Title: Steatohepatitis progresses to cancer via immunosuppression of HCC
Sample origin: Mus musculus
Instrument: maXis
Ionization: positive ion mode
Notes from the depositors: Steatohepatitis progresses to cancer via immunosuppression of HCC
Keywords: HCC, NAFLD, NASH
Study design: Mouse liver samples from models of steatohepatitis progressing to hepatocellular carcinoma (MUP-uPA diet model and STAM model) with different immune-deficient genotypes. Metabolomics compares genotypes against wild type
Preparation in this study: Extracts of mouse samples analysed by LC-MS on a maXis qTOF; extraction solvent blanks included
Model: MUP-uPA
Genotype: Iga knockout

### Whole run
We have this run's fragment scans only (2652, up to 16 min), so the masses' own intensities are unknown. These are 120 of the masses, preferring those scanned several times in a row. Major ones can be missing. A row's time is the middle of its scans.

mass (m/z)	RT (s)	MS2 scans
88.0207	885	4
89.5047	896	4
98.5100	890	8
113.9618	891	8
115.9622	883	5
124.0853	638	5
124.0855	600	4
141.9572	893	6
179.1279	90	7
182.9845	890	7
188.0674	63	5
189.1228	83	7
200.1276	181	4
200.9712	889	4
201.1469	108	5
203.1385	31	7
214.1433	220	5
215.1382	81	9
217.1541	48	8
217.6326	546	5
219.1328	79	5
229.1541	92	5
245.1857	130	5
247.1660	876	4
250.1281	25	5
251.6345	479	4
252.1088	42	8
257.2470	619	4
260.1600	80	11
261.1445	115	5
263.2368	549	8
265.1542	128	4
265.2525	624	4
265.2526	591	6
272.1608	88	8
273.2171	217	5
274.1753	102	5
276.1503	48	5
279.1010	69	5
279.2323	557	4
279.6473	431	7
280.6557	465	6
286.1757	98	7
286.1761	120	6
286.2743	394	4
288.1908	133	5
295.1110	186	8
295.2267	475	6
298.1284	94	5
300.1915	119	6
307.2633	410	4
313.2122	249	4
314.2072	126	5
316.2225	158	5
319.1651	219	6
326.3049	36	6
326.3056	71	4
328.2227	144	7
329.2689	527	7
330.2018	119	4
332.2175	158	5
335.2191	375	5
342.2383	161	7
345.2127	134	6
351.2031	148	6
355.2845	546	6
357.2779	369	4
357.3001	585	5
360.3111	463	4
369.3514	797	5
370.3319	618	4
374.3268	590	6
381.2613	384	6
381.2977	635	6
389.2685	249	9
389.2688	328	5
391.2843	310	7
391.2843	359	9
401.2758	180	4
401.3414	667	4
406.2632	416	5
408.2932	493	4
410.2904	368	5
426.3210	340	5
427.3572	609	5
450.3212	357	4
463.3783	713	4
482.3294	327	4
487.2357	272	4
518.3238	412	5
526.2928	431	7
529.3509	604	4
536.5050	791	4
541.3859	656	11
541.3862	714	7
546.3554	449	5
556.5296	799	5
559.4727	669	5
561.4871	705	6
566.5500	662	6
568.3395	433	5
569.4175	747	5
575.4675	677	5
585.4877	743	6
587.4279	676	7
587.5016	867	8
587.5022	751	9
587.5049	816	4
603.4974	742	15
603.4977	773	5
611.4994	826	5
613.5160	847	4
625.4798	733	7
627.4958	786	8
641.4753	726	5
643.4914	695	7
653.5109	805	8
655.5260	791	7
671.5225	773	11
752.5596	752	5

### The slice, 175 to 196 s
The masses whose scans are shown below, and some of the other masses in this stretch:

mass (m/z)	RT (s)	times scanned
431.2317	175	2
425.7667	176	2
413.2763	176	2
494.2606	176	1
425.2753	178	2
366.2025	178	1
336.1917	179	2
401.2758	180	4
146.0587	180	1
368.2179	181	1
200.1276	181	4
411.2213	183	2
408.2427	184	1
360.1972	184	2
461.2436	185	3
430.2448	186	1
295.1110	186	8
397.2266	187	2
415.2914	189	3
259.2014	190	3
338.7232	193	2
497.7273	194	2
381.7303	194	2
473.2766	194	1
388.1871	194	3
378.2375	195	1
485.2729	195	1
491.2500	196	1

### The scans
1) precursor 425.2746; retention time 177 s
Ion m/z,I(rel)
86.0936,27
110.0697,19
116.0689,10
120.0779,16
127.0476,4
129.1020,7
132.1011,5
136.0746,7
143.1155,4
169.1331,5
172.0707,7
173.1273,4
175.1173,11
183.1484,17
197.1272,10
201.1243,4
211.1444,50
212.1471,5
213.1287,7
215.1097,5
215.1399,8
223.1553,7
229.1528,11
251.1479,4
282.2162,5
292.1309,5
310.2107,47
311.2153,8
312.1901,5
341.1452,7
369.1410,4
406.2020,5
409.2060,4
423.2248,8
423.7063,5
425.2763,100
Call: Likely formula C21H36N4O5 ([M+H]+, ion C21H37N4O5+). Estimated probability 0.94.
Peak formulas, by exact mass:
425.2763 C21H37N4O5+ (precursor)
312.1901 C15H26N3O4+ (loss of C6H11NO)
310.2107 C16H28N3O3+ (loss of C5H9NO2)
282.2162 C15H28N3O2+ (loss of C6H9NO3)
229.1528 C11H21N2O3+ (loss of C10H16N2O2)
223.1553 C13H21NO2+•
215.1399 C13H17N3+•
197.1272 C10H17N2O2+
183.1484 C10H19N2O+
175.1173 C6H15N4O2+
173.1273 C8H17N2O2+
172.0707 C6H10N3O3+
169.1331 C9H17N2O+
136.0746 C8H10NO+
132.1011 C6H14NO2+
129.1020 C6H13N2O+
Chance of each structure for C21H36N4O5 [M+H]+:
CC(C)CC(N)C(=O)N1CCCC1C(=O)NC(C(=O)N1CCCC1C(=O)O)C(C)C (in silico) 0.07
CCC(C)C(N)C(=O)N1CCCC1C(=O)NC(C(=O)N1CCCC1C(=O)O)C(C)C (in silico) 0.05
other 0.88

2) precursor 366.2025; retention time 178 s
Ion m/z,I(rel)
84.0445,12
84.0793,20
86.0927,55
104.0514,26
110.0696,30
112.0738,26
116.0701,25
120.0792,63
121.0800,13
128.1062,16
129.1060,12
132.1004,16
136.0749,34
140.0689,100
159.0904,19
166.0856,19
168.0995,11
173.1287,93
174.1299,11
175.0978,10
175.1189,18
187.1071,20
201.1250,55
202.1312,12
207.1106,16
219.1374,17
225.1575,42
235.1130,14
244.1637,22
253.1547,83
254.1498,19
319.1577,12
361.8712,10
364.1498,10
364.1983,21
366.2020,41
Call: Ion formula C18H28N3O5+; adduct and structure open. A better scan would help confirm this.

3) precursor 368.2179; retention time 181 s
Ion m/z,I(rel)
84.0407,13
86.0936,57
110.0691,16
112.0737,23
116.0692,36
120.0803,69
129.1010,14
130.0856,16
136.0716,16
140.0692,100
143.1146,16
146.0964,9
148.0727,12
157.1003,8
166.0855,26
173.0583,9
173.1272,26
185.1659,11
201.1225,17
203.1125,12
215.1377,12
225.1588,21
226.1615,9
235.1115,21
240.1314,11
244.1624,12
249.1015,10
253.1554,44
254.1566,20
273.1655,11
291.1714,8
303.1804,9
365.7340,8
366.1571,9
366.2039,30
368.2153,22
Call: Likely formula C18H29N3O5 ([M+H]+, ion C18H30N3O5+). Estimated probability 0.82.
Peak formulas, by exact mass:
368.2153 C18H30N3O5+ (precursor)
253.1554 C16H19N3+•
235.1115 C17H15O+
225.1588 C12H21N2O2+ (loss of C6H9NO3)
215.1377 C10H19N2O3+ (loss of C8H11NO2)
201.1225 C9H17N2O3+ (loss of C9H13NO2)
173.1272 C8H17N2O2+ (loss of C10H13NO3)
173.0583 C11H9O2+
166.0855 C9H12NO2+
157.1003 C12H13+
146.0964 C10H12N+
140.0692 C7H10NO2+
136.0716 C3H10N3O3+
130.0856 C6H12NO2+
129.1010 C6H13N2O+
120.0803 C8H10N+
116.0692 C5H10NO2+
Chance of each structure for C18H29N3O5 [M+H]+:
CCC(C)C(NC(=O)C1CCCN1C(C)=O)C(=O)N1CCCC1C(=O)O (in silico) 0.08
CC(=O)N1CCCC1C(=O)NC(CC(C)C)C(=O)N1CCCC1C(=O)O (in silico) 0.04
other 0.88

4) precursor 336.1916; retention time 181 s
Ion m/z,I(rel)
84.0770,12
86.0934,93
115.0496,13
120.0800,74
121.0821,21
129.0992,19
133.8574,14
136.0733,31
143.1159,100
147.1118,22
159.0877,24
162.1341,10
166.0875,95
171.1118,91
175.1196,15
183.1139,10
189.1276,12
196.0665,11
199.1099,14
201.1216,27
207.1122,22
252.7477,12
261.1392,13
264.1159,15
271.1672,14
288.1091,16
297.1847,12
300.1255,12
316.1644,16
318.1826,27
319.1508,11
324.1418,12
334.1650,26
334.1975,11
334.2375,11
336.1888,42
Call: Likely formula C17H25N3O4 ([M+H]+, ion C17H26N3O4+).

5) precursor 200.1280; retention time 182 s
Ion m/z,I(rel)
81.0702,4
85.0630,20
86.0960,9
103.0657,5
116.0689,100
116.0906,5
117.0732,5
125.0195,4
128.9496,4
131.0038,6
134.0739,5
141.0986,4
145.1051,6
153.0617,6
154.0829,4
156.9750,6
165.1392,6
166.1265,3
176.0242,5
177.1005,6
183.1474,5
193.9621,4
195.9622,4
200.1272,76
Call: Ion formula C10H18NO3+; adduct and structure open. A better scan would help confirm this. Much of the strong signal is not assigned to this ion.

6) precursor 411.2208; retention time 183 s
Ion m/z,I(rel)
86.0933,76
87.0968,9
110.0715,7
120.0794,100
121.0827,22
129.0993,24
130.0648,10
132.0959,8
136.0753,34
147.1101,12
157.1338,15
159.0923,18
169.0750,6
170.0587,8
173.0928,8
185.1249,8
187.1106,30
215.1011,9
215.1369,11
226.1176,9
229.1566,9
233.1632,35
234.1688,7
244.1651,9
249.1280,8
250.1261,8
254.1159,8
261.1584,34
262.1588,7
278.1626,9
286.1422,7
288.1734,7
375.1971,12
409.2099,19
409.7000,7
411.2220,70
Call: Precursor loses 2 H2O to 375.1971. By mass alone: 136.0753 C8H10NO+, 130.0648 C9H8N+.

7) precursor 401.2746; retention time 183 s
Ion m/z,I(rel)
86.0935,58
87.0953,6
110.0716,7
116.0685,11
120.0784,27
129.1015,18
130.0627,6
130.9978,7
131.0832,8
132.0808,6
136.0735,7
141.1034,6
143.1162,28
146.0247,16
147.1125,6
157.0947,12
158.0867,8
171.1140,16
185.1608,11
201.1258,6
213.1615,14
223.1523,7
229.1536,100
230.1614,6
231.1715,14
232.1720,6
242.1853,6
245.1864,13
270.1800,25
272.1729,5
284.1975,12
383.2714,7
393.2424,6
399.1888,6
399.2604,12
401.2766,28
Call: Tentative composition C19H37N4O5+. A better scan would help confirm this. Estimated probability 0.55.
Peak formulas, by exact mass:
401.2766 C19H37N4O5+ (precursor)
270.1800 C13H24N3O3+ (loss of C6H13NO2)
242.1853 C12H24N3O2+ (loss of C7H13NO3)
229.1536 C11H21N2O3+ (loss of C8H16N2O2)
223.1523 C10H23O5+ (loss of C9H14N4)
201.1258 C14H17O+
147.1125 C6H15N2O2+
143.1162 C7H15N2O+
132.0808 C9H10N+
130.9978 C4H3O5+
129.1015 C6H13N2O+
110.0716 C5H8N3+

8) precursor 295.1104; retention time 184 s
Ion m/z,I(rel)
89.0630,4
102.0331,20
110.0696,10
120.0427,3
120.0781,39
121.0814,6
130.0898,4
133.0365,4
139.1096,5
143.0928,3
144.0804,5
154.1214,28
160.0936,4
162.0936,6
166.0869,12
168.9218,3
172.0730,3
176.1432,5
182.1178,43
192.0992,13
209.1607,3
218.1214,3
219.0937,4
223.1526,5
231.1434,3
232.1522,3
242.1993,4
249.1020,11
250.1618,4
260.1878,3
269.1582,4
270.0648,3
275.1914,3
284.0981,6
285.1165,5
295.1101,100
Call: Ion formula C14H19N2O3S+; adduct and structure open. A better scan would help confirm this.

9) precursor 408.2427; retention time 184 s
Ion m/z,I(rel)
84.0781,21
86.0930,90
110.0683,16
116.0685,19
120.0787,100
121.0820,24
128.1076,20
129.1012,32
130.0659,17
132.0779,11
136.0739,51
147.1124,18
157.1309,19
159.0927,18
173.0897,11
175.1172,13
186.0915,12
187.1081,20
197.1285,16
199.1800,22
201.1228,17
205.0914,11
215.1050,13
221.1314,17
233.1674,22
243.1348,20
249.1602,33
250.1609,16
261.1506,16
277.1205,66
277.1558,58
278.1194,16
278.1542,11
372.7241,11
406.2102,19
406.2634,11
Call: By mass alone: 147.1124 C6H15N2O2+, 129.1012 C6H13N2O+.

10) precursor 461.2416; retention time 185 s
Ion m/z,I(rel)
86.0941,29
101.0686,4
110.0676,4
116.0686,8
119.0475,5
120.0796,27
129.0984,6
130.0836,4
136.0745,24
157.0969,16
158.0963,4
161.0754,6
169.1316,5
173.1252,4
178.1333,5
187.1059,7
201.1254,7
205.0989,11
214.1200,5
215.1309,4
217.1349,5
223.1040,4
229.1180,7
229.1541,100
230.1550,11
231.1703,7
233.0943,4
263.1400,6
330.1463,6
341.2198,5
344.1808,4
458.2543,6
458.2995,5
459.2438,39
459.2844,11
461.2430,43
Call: Likely formula C20H36N4O6S ([M+H]+, ion C20H37N4O6S+). Estimated probability 0.87. Class: Carboxylic acids and derivatives.
Peak formulas, by exact mass:
461.2430 C20H37N4O6S+ (precursor)
344.1808 C15H26N3O6+ (loss of C5H11NS)
341.2198 C13H33N4O4S+ (loss of C7H4O2)
330.1463 C14H24N3O4S+ (loss of C6H13NO2)
229.1541 C11H21N2O3+
229.1180 C10H17N2O4+
217.1349 C10H21N2OS+
215.1309 C9H19N4S+
205.0989 C8H17N2O2S+
187.1059 C8H15N2O3+
178.1333 C10H16N3+
157.0969 C7H13N2O2+
136.0745 C8H10NO+
120.0796 C8H10N+
Chance of each structure for C20H36N4O6S [M+H]+:
CCC(C)C(NC(=O)C1CCCN1C(=O)C(CCSC)NC(=O)C(N)C(C)O)C(=O)O (in silico) 0.08
CSCCC(NC(=O)C(N)C(C)O)C(=O)N1CCCC1C(=O)NC(CC(C)C)C(=O)O (in silico) 0.03
other 0.89

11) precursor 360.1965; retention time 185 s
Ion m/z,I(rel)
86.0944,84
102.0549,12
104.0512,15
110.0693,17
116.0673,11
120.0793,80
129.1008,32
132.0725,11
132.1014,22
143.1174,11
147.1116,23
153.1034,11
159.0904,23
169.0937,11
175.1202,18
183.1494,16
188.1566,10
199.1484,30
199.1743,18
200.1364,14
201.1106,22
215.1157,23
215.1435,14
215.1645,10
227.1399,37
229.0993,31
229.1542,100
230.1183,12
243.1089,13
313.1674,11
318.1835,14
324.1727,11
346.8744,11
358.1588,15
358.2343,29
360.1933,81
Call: Tentative composition C16H30N3O4S+. A better scan would help confirm this. Estimated probability 0.70.
Peak formulas, by exact mass:
360.1933 C16H30N3O4S+ (precursor)
324.1727 C16H26N3O2S+ (loss of 2 H2O)
318.1835 C14H28N3O3S+ (loss of C2H2O)
229.1542 C11H21N2O3+ (loss of C5H9NOS)
229.0993 C10H17N2O2S+ (loss of C6H13NO2)
227.1399 C14H17N3+•
201.1106 C10H17O4+ (loss of C6H13N3S)
159.0904 C10H11N2+
147.1116 C6H15N2O2+
143.1174 C7H15N2O+
132.1014 C6H14NO2+
129.1008 C6H13N2O+
120.0793 C8H10N+
102.0549 C4H8NO2+
Chance of each structure for C16H29N3O4S [M+H]+:
Met-Pro-Ile, CCC(C)C(NC(=O)C1CCCN1C(=O)C(N)CCSC)C(=O)O 0.24
Met-Pro-Leu, CSCCC(N)C(=O)N1CCCC1C(=O)NC(CC(C)C)C(=O)O 0.05
other 0.71

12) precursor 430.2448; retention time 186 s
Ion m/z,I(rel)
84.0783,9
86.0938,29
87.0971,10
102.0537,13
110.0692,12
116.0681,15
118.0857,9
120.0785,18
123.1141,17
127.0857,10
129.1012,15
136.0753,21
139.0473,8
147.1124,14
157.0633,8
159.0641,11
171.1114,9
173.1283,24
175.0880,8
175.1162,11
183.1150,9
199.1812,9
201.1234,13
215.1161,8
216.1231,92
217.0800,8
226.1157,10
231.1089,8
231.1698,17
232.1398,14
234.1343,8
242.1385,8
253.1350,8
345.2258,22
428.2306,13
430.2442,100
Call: By mass alone: 147.1124 C6H15N2O2+, 136.0753 C8H10NO+, 129.1012 C6H13N2O+, 127.0857 C6H11N2O+, 118.0857 C5H12NO2+.

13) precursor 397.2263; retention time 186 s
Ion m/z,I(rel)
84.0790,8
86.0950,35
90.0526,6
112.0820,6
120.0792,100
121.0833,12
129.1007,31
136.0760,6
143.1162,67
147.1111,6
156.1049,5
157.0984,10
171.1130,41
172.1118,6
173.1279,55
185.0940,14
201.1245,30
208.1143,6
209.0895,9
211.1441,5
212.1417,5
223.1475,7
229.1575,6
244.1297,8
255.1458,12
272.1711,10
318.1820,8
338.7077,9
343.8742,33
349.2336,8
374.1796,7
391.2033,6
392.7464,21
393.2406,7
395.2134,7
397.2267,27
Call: By mass alone: 173.1279 C8H17N2O2+, 172.1118 C12H14N+.

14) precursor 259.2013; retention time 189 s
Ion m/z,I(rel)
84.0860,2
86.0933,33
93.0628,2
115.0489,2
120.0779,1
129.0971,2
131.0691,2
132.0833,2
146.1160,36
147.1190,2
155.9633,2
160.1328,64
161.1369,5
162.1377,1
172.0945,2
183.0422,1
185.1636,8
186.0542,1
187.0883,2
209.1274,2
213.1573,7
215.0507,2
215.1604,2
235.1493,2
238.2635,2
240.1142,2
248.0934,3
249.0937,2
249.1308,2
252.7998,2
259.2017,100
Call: Likely formula C13H26N2O3 ([M+H]+, ion C13H27N2O3+). Estimated probability 0.85. Class: Carboxylic acids and derivatives. A better scan would help confirm this.
Peak formulas, by exact mass:
259.2017 C13H27N2O3+ (precursor)
185.1636 C10H21N2O+ (loss of C3H6O2)
160.1328 C8H18NO2+ (loss of C5H9NO)
146.1160 C7H16NO2+ (loss of C6H11NO)

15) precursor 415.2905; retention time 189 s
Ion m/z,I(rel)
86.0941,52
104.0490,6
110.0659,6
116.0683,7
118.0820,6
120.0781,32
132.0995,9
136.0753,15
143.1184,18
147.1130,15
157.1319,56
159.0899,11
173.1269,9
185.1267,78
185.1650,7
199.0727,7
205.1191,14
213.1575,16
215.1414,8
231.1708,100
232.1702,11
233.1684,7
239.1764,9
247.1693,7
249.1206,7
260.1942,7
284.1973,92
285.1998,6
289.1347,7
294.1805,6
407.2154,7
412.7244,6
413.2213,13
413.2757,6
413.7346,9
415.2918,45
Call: Likely formula C20H38N4O5 ([M+H]+, ion C20H39N4O5+). A better scan would help confirm this. Estimated probability 0.77.
Peak formulas, by exact mass:
415.2918 C20H39N4O5+ (precursor)
215.1414 C15H19O+
205.1191 C11H15N3O+•
185.1267 C9H17N2O2+
173.1269 C8H17N2O2+
157.1319 C8H17N2O+
147.1130 C6H15N2O2+
136.0753 C8H10NO+
104.0490 C7H6N+

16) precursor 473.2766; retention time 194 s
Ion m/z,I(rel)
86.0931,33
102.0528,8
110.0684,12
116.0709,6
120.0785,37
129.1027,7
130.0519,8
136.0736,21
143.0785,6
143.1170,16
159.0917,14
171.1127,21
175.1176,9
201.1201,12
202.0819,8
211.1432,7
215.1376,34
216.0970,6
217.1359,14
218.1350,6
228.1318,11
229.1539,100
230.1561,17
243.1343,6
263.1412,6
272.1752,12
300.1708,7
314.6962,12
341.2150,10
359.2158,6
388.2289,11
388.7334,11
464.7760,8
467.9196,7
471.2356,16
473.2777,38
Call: Tentative composition C22H41N4O5S+. Estimated probability 0.59.
Peak formulas, by exact mass:
473.2777 C22H41N4O5S+ (precursor)
229.1539 C11H21N2O3+
217.1359 C10H21N2OS+
216.0970 C8H14N3O4+
215.1376 C10H19N2O3+
211.1432 C11H19N2O2+
202.0819 C7H12N3O4+
175.1176 C6H15N4O2+
171.1127 C8H15N2O2+
159.0917 C10H11N2+
143.1170 C7H15N2O+
136.0736 C6H8N4+•
116.0709 C5H10NO2+

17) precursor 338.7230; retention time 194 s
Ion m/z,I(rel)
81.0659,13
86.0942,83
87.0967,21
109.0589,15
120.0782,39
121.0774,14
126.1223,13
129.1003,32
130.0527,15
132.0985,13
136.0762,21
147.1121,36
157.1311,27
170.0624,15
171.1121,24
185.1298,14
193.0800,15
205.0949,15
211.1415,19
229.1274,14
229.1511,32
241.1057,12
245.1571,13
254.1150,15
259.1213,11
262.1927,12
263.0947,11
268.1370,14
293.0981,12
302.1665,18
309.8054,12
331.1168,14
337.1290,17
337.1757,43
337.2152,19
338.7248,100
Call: Unassigned.

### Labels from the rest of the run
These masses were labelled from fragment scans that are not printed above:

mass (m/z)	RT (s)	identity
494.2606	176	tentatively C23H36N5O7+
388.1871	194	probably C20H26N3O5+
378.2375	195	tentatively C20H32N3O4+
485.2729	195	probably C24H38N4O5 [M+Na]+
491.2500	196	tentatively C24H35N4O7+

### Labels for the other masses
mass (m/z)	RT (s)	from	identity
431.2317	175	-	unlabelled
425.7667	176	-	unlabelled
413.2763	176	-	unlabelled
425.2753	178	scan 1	probably C21H36N4O5 [M+H]+
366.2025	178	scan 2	probably C18H28N3O5+
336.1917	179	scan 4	probably C17H25N3O4 [M+H]+
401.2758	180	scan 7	tentatively C19H37N4O5+
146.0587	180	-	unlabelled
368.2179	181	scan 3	probably C18H29N3O5 [M+H]+
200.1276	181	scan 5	probably C10H18NO3+ (the spectrum may be mixed)
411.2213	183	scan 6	unlabelled
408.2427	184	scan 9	unlabelled
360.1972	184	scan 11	tentatively C16H30N3O4S+
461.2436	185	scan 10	probably C20H36N4O6S [M+H]+
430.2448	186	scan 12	unlabelled
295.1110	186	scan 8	probably C14H19N2O3S+
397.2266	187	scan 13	unlabelled
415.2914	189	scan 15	probably C20H38N4O5 [M+H]+
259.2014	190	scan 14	probably C13H26N2O3 [M+H]+
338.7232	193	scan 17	unlabelled
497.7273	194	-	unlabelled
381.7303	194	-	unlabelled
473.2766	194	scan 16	tentatively C22H41N4O5S+